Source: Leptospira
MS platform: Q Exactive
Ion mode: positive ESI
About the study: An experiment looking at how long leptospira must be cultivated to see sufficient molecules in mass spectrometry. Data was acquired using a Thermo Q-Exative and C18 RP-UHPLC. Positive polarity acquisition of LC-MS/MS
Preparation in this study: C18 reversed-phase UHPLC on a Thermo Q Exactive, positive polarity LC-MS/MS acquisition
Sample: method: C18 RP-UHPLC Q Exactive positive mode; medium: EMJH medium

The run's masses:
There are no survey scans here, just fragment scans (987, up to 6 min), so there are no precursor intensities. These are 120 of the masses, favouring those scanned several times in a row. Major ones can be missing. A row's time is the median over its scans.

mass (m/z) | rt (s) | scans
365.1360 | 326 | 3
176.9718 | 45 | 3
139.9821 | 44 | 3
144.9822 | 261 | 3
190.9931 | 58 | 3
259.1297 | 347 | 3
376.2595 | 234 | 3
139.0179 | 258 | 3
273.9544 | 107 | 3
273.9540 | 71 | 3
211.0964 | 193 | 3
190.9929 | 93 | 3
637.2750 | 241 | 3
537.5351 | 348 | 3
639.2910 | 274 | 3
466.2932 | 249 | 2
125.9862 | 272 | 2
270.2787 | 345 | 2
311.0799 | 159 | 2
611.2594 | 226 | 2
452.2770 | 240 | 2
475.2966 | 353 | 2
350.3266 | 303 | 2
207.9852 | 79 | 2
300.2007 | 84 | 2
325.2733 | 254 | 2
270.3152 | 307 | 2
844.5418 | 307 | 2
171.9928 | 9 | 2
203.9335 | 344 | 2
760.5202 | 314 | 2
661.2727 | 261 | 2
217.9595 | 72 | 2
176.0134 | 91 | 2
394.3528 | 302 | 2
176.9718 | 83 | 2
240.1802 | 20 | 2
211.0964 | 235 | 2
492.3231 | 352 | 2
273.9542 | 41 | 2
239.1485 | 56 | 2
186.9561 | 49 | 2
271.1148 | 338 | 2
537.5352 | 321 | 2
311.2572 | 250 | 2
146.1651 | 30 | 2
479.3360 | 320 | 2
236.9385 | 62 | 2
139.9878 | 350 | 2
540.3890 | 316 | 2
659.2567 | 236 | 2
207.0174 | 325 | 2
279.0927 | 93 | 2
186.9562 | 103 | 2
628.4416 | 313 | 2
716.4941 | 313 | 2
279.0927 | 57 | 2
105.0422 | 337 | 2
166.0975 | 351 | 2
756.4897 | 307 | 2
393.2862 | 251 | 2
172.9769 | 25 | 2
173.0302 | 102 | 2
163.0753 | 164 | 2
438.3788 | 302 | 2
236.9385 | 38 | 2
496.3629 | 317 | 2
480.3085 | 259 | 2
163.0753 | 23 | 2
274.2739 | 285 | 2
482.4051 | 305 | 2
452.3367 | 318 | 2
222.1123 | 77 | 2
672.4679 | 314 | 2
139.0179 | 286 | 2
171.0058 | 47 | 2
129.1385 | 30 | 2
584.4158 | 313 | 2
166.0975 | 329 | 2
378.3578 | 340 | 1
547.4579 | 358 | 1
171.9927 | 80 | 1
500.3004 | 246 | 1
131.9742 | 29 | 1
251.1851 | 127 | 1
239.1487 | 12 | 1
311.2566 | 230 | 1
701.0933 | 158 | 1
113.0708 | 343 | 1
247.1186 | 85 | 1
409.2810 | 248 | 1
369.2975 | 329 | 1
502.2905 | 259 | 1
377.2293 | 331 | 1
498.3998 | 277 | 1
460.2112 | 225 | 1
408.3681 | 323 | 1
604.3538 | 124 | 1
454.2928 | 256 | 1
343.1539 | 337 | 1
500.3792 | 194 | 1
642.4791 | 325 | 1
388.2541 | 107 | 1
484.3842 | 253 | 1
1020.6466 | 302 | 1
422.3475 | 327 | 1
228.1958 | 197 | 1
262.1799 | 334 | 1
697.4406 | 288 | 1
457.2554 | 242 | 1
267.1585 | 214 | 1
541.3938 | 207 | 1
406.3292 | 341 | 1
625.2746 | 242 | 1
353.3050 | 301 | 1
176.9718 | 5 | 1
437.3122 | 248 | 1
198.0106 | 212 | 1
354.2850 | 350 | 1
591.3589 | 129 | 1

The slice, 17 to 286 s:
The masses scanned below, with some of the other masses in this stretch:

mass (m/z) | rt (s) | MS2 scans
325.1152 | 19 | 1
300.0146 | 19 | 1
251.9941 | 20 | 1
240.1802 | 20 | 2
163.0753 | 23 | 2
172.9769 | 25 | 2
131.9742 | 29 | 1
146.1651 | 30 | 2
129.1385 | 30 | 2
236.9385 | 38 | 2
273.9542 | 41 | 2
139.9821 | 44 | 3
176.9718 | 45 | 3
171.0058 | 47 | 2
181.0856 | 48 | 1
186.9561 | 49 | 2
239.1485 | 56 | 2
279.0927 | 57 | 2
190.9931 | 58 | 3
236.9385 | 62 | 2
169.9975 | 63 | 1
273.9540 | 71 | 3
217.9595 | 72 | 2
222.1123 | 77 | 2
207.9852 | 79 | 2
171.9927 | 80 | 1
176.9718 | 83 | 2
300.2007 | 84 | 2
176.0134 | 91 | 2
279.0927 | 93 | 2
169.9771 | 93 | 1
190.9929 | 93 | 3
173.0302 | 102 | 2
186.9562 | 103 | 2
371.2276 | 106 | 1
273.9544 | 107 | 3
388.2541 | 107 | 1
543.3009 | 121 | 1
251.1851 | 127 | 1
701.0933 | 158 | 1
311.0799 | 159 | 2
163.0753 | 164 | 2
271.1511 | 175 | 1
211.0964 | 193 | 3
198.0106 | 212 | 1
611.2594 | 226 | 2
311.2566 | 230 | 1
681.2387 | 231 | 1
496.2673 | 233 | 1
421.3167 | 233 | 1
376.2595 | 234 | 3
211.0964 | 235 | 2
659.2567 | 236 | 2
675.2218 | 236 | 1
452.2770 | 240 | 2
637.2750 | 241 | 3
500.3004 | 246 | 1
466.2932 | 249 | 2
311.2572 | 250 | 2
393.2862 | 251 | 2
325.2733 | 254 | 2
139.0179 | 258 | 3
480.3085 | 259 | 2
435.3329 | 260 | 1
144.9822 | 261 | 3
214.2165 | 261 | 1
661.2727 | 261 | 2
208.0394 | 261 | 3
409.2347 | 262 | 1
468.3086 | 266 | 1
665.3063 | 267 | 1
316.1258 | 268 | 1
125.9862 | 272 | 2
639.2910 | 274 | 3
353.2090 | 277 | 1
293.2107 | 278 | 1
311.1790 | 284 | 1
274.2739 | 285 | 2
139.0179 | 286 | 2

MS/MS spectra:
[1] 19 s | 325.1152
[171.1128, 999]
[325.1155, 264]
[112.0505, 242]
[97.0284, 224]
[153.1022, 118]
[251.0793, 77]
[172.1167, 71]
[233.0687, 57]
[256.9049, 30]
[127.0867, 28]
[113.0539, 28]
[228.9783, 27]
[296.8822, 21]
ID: Small ions: 153.1022 C8H13N2O+, 112.0505 C4H6N3O+, 97.0284 C5H5O2+.

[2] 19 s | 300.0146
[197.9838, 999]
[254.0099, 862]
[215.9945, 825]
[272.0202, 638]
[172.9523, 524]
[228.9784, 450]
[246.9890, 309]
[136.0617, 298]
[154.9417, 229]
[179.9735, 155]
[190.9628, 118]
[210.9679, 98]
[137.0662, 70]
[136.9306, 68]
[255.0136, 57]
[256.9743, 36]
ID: Precursor loses CO to 272.0202, CH2O2 to 254.0099. Formula candidates: C9H11NNaO7S+, score 0.42.

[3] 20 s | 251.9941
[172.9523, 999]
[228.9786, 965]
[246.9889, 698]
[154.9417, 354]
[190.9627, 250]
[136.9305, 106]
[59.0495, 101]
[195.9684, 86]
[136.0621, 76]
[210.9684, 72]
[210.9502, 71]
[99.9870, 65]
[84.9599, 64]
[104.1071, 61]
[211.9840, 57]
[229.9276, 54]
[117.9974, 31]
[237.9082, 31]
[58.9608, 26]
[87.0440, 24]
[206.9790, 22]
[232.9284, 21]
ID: Likely inorganic or metal-containing ion. Estimated probability 0.80.

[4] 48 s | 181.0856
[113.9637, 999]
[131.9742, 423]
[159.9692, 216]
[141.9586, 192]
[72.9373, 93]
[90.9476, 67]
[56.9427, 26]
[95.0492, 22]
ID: Best ion formula, uncertain: C10H13O3+. Much of the strong signal is not assigned to this ion.

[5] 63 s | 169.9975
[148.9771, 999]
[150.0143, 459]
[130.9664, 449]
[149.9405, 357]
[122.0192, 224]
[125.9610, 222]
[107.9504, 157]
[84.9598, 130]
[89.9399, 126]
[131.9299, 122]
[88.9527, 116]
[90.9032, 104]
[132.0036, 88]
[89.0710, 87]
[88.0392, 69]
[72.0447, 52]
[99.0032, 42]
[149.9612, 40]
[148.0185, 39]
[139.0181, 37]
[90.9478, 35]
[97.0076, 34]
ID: Likely inorganic or metal-containing ion. Estimated probability 0.80.

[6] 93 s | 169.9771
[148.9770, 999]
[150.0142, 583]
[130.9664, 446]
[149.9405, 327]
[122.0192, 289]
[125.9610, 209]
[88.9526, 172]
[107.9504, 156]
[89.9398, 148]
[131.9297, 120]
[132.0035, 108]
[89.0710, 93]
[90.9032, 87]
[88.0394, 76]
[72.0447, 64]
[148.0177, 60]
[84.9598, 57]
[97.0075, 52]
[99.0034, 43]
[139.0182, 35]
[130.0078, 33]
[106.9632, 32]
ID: Likely inorganic or metal-containing ion. Estimated probability 0.80.

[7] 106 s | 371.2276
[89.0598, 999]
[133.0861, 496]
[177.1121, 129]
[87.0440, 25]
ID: C16H34O9, seen as [M+H]+; assigned to Octaethylene glycol, OCCOCCOCCOCCOCCOCCOCCOCCO. Estimated probability 0.91. Class: Organooxygen compounds.
Structure candidates for C16H34O9 [M+H]+, most likely first:
  Octaethylene glycol, OCCOCCOCCOCCOCCOCCOCCOCCO 0.91
  none of these 0.09
Fragment ions:
  177.1121 C8H17O4+ from *CCOCCOCCOCCO
  133.0861 C6H13O3+ from *CCOCCOCCO
  89.0598 C4H9O2+ from *CCOCCO

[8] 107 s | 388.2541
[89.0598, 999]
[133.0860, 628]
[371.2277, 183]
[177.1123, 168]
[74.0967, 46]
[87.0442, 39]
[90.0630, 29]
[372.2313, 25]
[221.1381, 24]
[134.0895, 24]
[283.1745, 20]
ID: Elutes with scan 7, and the two masses fit one molecule, C16H34O9, as [M+H]+ there and [M+NH4]+ here. [M+NH4]+ of C16H34O9, probably Octaethylene glycol, OCCOCCOCCOCCOCCOCCOCCOCCO. Estimated probability 0.90. Class: Organooxygen compounds.
Structure candidates for C16H34O9 [M+NH4]+, most likely first:
  Octaethylene glycol, OCCOCCOCCOCCOCCOCCOCCOCCO 0.90
  none of these 0.10
Fragment ions:
  371.2277 C16H35O9+ (NH3 lost)
  177.1123 C8H17O4+ from *CCOCCOCCOCCO
  133.0860 C6H13O3+ from *CCOCCOCCO
  89.0598 C4H9O2+ from *CCOCCO

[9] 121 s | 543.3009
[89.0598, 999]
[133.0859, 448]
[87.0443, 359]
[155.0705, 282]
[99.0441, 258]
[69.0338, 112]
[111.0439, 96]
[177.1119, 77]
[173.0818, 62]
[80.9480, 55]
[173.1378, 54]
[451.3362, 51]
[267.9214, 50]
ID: Ion C24H47O13+, likely [M+H]+ of C24H46O13; structure open. Estimated probability 0.90.
Structure candidates for C24H46O13 [M+H]+, most likely first:
  OCCOCCOCCOCCOCCOC1COC2C(OCCOCCOCCOCCO)COC12 (in silico) 0.09
  O=C(O)CCCCC(=O)OCCOCCOCCOCCOCCOCCOCCOCCOCCO 0.04
  none of these 0.87
Fragment ions:
  177.1119 C8H17O4+
  173.0818 C8H13O4+
  155.0705 C8H11O3+
  133.0859 C6H13O3+
  111.0439 C6H7O2+
  99.0441 C5H7O2+
  89.0598 C4H9O2+
  87.0443 C4H7O2+
  69.0338 C4H5O+

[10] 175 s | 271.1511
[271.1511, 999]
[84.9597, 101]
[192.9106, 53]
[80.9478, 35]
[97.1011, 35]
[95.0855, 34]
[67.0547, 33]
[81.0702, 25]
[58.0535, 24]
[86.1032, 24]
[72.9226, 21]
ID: Small ions: 97.1011 C7H13+, 95.0855 C7H11+, 81.0702 C6H9+, 67.0547 C5H7+.

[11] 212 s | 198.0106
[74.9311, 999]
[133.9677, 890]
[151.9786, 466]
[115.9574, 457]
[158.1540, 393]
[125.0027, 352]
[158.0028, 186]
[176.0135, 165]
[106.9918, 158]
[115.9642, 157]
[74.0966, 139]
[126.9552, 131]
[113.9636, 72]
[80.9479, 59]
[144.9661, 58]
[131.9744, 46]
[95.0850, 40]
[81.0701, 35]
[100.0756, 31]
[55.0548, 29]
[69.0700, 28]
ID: Likely inorganic or metal-containing ion. Estimated probability 0.80.

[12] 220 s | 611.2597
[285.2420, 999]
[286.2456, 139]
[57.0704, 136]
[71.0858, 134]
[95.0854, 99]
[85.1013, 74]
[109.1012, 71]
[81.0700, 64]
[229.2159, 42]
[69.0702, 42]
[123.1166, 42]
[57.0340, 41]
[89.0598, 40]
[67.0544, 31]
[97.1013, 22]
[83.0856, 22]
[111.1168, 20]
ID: Small ions: 109.1012 C8H13+, 95.0854 C7H11+, 85.1013 C6H13+, 81.0700 C6H9+, 71.0858 C5H11+, 57.0704 C4H9+.

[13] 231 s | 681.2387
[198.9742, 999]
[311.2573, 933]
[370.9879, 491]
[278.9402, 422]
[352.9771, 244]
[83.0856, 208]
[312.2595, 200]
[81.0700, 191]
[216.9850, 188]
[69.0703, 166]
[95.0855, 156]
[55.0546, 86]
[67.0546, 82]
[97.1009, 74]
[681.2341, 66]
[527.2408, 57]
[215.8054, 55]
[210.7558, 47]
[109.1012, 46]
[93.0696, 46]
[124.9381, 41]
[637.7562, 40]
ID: Small ions: 97.1009 C7H13+, 95.0855 C7H11+, 83.0856 C6H11+, 81.0700 C6H9+, 69.0703 C5H9+, 67.0546 C5H7+, 55.0546 C4H7+.

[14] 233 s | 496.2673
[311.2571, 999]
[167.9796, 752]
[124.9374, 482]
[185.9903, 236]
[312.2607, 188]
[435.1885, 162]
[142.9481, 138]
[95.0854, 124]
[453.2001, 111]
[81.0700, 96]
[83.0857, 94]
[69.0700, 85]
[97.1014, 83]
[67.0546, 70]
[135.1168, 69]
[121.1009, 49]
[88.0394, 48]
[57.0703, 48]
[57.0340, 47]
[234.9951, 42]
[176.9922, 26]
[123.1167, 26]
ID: Composition C22H43NO9P+; not identified further.

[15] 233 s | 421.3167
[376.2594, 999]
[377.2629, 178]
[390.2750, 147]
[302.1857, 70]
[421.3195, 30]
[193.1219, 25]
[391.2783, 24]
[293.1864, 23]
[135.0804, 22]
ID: Precursor loses CH5N to 390.2750, C2H7N to 376.2594. Formula candidates: C23H41N4O3+, score 0.15.

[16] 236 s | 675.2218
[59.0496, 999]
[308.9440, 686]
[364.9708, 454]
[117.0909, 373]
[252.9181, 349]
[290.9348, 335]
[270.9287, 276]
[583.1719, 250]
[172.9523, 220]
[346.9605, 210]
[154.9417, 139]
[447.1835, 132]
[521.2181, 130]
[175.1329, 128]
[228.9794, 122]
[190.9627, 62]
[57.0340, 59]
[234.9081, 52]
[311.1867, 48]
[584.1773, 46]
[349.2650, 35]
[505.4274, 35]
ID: Small ions: 59.0496 C3H7O+, 57.0340 C3H5O+.

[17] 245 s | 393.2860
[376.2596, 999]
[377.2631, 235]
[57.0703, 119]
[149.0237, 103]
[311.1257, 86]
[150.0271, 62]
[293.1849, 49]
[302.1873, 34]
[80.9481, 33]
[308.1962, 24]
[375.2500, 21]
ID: Best ion formula, uncertain: C21H37N4O3+. Estimated probability 0.64.
Structure candidates for C21H33N3O3 [M+NH4]+, most likely first:
  CC(C)(C)C(=O)Nc1cc(NC(=O)C(C)(C)C)cc(NC(=O)C(C)(C)C)c1 0.25
  none of these 0.75
Fragment ions:
  376.2596 C21H34N3O3+ (NH3 lost)
  293.1849 C16H25N2O3+
  149.0237 C8H5O3+
  57.0703 C4H9+

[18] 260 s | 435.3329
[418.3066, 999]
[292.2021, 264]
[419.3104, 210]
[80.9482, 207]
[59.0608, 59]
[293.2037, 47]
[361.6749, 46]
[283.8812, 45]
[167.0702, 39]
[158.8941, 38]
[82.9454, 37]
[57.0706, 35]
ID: Precursor loses NH3 to 418.3066. Formula candidates: C24H43N4O3+, score 0.92. If right, neutral C24H42N4O3, [M+H]+. Assuming C24H43N4O3+: fragment formulas: 418.3066 C24H40N3O3+, 292.2021 C16H26N3O2+, 59.0608 C2H7N2+.

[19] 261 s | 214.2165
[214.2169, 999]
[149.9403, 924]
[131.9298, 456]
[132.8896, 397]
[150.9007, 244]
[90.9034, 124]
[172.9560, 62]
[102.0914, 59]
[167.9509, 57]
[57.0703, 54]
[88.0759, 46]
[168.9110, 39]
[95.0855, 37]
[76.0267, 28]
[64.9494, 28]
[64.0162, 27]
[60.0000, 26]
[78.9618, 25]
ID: Best ion formula, uncertain: C13H28NO+. The call may need more than this one scan. Much of the strong signal is not assigned to this ion.

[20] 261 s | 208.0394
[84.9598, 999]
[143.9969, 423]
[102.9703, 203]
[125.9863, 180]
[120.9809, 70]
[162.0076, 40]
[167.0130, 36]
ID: Probably not a sample metabolite as such: calcium adduct ion, CaC7H10N3O2+. Estimated probability 0.80.

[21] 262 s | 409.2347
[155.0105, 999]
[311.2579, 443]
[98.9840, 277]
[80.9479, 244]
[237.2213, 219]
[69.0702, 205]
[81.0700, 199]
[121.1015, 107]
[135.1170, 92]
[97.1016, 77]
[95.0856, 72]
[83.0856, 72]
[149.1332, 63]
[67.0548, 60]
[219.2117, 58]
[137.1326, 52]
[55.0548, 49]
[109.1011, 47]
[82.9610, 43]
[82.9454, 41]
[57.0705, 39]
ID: Tentatively the lipid LPA 16:1 (C19H37O7P, [M+H]+). Estimated probability 0.54.
Fragment ions:
  311.2579 C19H35O3+ (H3PO4 lost)
  237.2213 C16H29O+
  219.2117 C16H27+
  155.0105 C3H8O5P+
  149.1332 C11H17+
  137.1326 C10H17+
  135.1170 C10H15+
  121.1015 C9H13+
  109.1011 C8H13+
  98.9840 H4O4P+
  97.1016 C7H13+
  95.0856 C7H11+
  83.0856 C6H11+
  81.0700 C6H9+
  69.0702 C5H9+
  67.0548 C5H7+
  55.0548 C4H7+

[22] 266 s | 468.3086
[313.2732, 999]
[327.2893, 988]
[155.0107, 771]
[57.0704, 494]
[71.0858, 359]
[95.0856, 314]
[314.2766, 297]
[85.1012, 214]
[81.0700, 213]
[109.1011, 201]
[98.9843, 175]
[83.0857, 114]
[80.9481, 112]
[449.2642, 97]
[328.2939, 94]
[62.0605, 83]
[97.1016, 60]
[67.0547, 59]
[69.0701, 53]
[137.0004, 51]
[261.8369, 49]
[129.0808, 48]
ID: Level 3: LPE 17:0 | C22H46NO7P | [M+H]+. Branching and the place of the chain on the backbone are not determined.
Fragment ions:
  327.2893 C20H39O3+
  313.2732 C19H37O3+
  155.0107 C3H8O5P+
  137.0004 C3H6O4P+
  109.1011 C8H13+
  98.9843 H4O4P+
  97.1016 C7H13+
  95.0856 C7H11+
  85.1012 C6H13+
  83.0857 C6H11+
  81.0700 C6H9+
  71.0858 C5H11+
  69.0701 C5H9+
  67.0547 C5H7+
  62.0605 C2H8NO+
  57.0704 C4H9+

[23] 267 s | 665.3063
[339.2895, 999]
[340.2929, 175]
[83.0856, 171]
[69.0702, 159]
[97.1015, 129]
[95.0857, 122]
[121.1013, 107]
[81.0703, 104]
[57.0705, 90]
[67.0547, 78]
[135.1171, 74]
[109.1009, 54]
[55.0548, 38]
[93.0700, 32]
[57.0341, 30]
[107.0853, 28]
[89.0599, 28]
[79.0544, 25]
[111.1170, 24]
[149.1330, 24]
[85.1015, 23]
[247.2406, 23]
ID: Small ions: 135.1171 C10H15+, 121.1013 C9H13+, 109.1009 C8H13+, 97.1015 C7H13+, 95.0857 C7H11+, 83.0856 C6H11+, 81.0703 C6H9+, 69.0702 C5H9+, 67.0547 C5H7+, 57.0705 C4H9+. Formula candidates: C36H45N2O10+, score 0.10.

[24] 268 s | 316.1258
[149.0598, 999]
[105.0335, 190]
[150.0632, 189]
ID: Unassigned.

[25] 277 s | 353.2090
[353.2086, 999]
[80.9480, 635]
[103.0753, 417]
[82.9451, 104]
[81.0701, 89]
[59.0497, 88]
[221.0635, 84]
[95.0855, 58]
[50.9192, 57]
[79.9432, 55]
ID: Small ions: 103.0753 C5H11O2+, 95.0855 C7H11+, 81.0701 C6H9+, 59.0497 C3H7O+.

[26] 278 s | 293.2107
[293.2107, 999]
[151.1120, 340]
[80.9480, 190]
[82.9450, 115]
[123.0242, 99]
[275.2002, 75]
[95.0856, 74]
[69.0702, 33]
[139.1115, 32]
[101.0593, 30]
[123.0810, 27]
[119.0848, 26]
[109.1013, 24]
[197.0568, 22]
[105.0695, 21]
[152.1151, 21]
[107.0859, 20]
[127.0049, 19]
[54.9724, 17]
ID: Best ion formula, uncertain: C18H29O3+. Estimated probability 0.80.
Structure candidates for C18H28O3 [M+H]+, most likely first:
  Mueggelone, CCC=CCC1OC1C=CC1CCCCCCCC(=O)O1 0.29
  none of these 0.71
Fragment ions:
  293.2107 C18H29O3+ (precursor)
  275.2002 C18H27O2+ (H2O lost)
  151.1120 C10H15O+
  139.1115 C9H15O+
  123.0810 C8H11O+
  119.0848 C9H11+
  109.1013 C8H13+
  107.0859 C8H11+
  105.0695 C8H9+
  101.0593 C5H9O2+
  95.0856 C7H11+
  69.0702 C5H9+

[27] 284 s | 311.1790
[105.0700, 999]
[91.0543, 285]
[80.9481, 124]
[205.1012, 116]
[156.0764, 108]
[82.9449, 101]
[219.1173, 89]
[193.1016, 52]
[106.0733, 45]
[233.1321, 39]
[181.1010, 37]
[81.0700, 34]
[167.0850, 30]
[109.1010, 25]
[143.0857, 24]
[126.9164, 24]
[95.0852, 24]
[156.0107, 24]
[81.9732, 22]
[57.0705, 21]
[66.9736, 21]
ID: Formula candidates: C24H23+, score 0.70. Assuming C24H23+: fragment formulas: 219.1173 C17H15+, 205.1012 C16H13+, 193.1016 C15H13+, 105.0700 C8H9+, 91.0543 C7H7+.

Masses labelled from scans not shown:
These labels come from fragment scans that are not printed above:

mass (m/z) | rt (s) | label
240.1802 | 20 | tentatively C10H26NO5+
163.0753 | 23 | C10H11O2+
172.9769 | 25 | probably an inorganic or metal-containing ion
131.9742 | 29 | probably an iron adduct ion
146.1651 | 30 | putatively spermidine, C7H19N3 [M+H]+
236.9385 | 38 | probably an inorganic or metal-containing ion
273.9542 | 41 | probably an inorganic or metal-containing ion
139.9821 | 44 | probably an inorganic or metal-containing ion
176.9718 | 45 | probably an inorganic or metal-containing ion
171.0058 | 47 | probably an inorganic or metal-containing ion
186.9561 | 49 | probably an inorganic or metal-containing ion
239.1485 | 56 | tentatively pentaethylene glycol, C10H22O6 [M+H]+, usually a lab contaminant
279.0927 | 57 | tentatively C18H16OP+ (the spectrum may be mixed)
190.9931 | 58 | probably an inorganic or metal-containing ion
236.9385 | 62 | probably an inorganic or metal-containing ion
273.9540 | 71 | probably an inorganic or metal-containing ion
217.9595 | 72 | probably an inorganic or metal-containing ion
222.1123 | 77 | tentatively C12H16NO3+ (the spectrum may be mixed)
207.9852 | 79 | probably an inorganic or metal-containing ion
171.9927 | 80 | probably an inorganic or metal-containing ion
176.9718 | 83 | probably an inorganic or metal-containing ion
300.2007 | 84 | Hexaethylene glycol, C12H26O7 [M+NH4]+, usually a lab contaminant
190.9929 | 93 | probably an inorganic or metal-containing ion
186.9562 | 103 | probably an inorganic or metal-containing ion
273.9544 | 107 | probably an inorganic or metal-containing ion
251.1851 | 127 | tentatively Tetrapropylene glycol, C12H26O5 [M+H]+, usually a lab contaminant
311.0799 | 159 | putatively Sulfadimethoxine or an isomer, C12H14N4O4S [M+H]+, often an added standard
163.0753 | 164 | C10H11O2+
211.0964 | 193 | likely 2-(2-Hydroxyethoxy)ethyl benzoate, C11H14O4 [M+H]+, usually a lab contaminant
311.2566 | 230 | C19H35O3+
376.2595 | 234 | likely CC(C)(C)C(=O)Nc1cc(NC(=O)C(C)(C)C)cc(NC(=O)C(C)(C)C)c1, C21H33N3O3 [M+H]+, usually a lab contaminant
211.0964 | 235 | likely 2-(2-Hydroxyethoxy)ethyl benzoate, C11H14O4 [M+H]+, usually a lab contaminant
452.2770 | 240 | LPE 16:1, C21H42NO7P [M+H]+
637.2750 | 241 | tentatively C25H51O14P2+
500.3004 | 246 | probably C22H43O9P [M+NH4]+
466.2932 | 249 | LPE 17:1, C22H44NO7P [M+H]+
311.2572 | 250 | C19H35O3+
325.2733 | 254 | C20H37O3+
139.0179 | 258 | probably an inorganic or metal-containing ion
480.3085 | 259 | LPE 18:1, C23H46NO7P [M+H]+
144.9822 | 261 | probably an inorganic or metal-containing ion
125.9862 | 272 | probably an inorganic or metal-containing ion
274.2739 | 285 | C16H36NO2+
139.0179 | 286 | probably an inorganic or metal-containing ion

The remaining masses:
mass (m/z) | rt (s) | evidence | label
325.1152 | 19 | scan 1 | no label
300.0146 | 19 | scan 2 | no label
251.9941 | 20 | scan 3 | probably an inorganic or metal-containing ion
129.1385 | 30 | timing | probably [M+H-NH3]+ of the molecule that gives 146.1651 (putatively spermidine)
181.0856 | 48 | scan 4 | tentatively C10H13O3+ (the spectrum may be mixed)
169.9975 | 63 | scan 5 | probably an inorganic or metal-containing ion
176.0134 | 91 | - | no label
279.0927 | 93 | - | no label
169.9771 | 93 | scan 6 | probably an inorganic or metal-containing ion
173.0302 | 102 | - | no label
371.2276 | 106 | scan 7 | Octaethylene glycol, C16H34O9 [M+H]+, usually a lab contaminant
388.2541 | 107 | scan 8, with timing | probably [M+NH4]+ of the molecule that gives 371.2276 (Octaethylene glycol), usually a lab contaminant
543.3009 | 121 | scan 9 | probably C24H46O13 [M+H]+
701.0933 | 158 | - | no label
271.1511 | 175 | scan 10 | no label
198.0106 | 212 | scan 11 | probably an inorganic or metal-containing ion
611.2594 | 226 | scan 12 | no label
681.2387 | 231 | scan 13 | no label
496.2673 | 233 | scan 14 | probably C22H43NO9P+
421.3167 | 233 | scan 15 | no label
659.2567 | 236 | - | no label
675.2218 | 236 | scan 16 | no label
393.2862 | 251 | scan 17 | tentatively C21H37N4O3+
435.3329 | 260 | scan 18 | no label
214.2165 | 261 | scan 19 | tentatively C13H28NO+ (the spectrum may be mixed)
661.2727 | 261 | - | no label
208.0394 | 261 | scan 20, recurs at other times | probably a calcium adduct ion (perhaps background, or a peak's tail)
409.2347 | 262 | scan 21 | tentatively LPA 16:1, C19H37O7P [M+H]+
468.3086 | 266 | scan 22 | LPE 17:0, C22H46NO7P [M+H]+
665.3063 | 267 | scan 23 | no label
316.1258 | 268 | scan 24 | no label
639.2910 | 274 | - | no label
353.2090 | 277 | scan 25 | no label
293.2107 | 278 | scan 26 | tentatively C18H29O3+
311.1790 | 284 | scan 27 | no label

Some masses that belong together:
- At 30 s, 2 masses probably come from one molecule, putatively spermidine (C7H19N3): 146.1651 [M+H]+ and 129.1385 [M+H-NH3]+.
- At 106 s, 2 masses probably come from one molecule, Octaethylene glycol (C16H34O9), usually a lab contaminant: 371.2276 [M+H]+ and 388.2541 [M+NH4]+.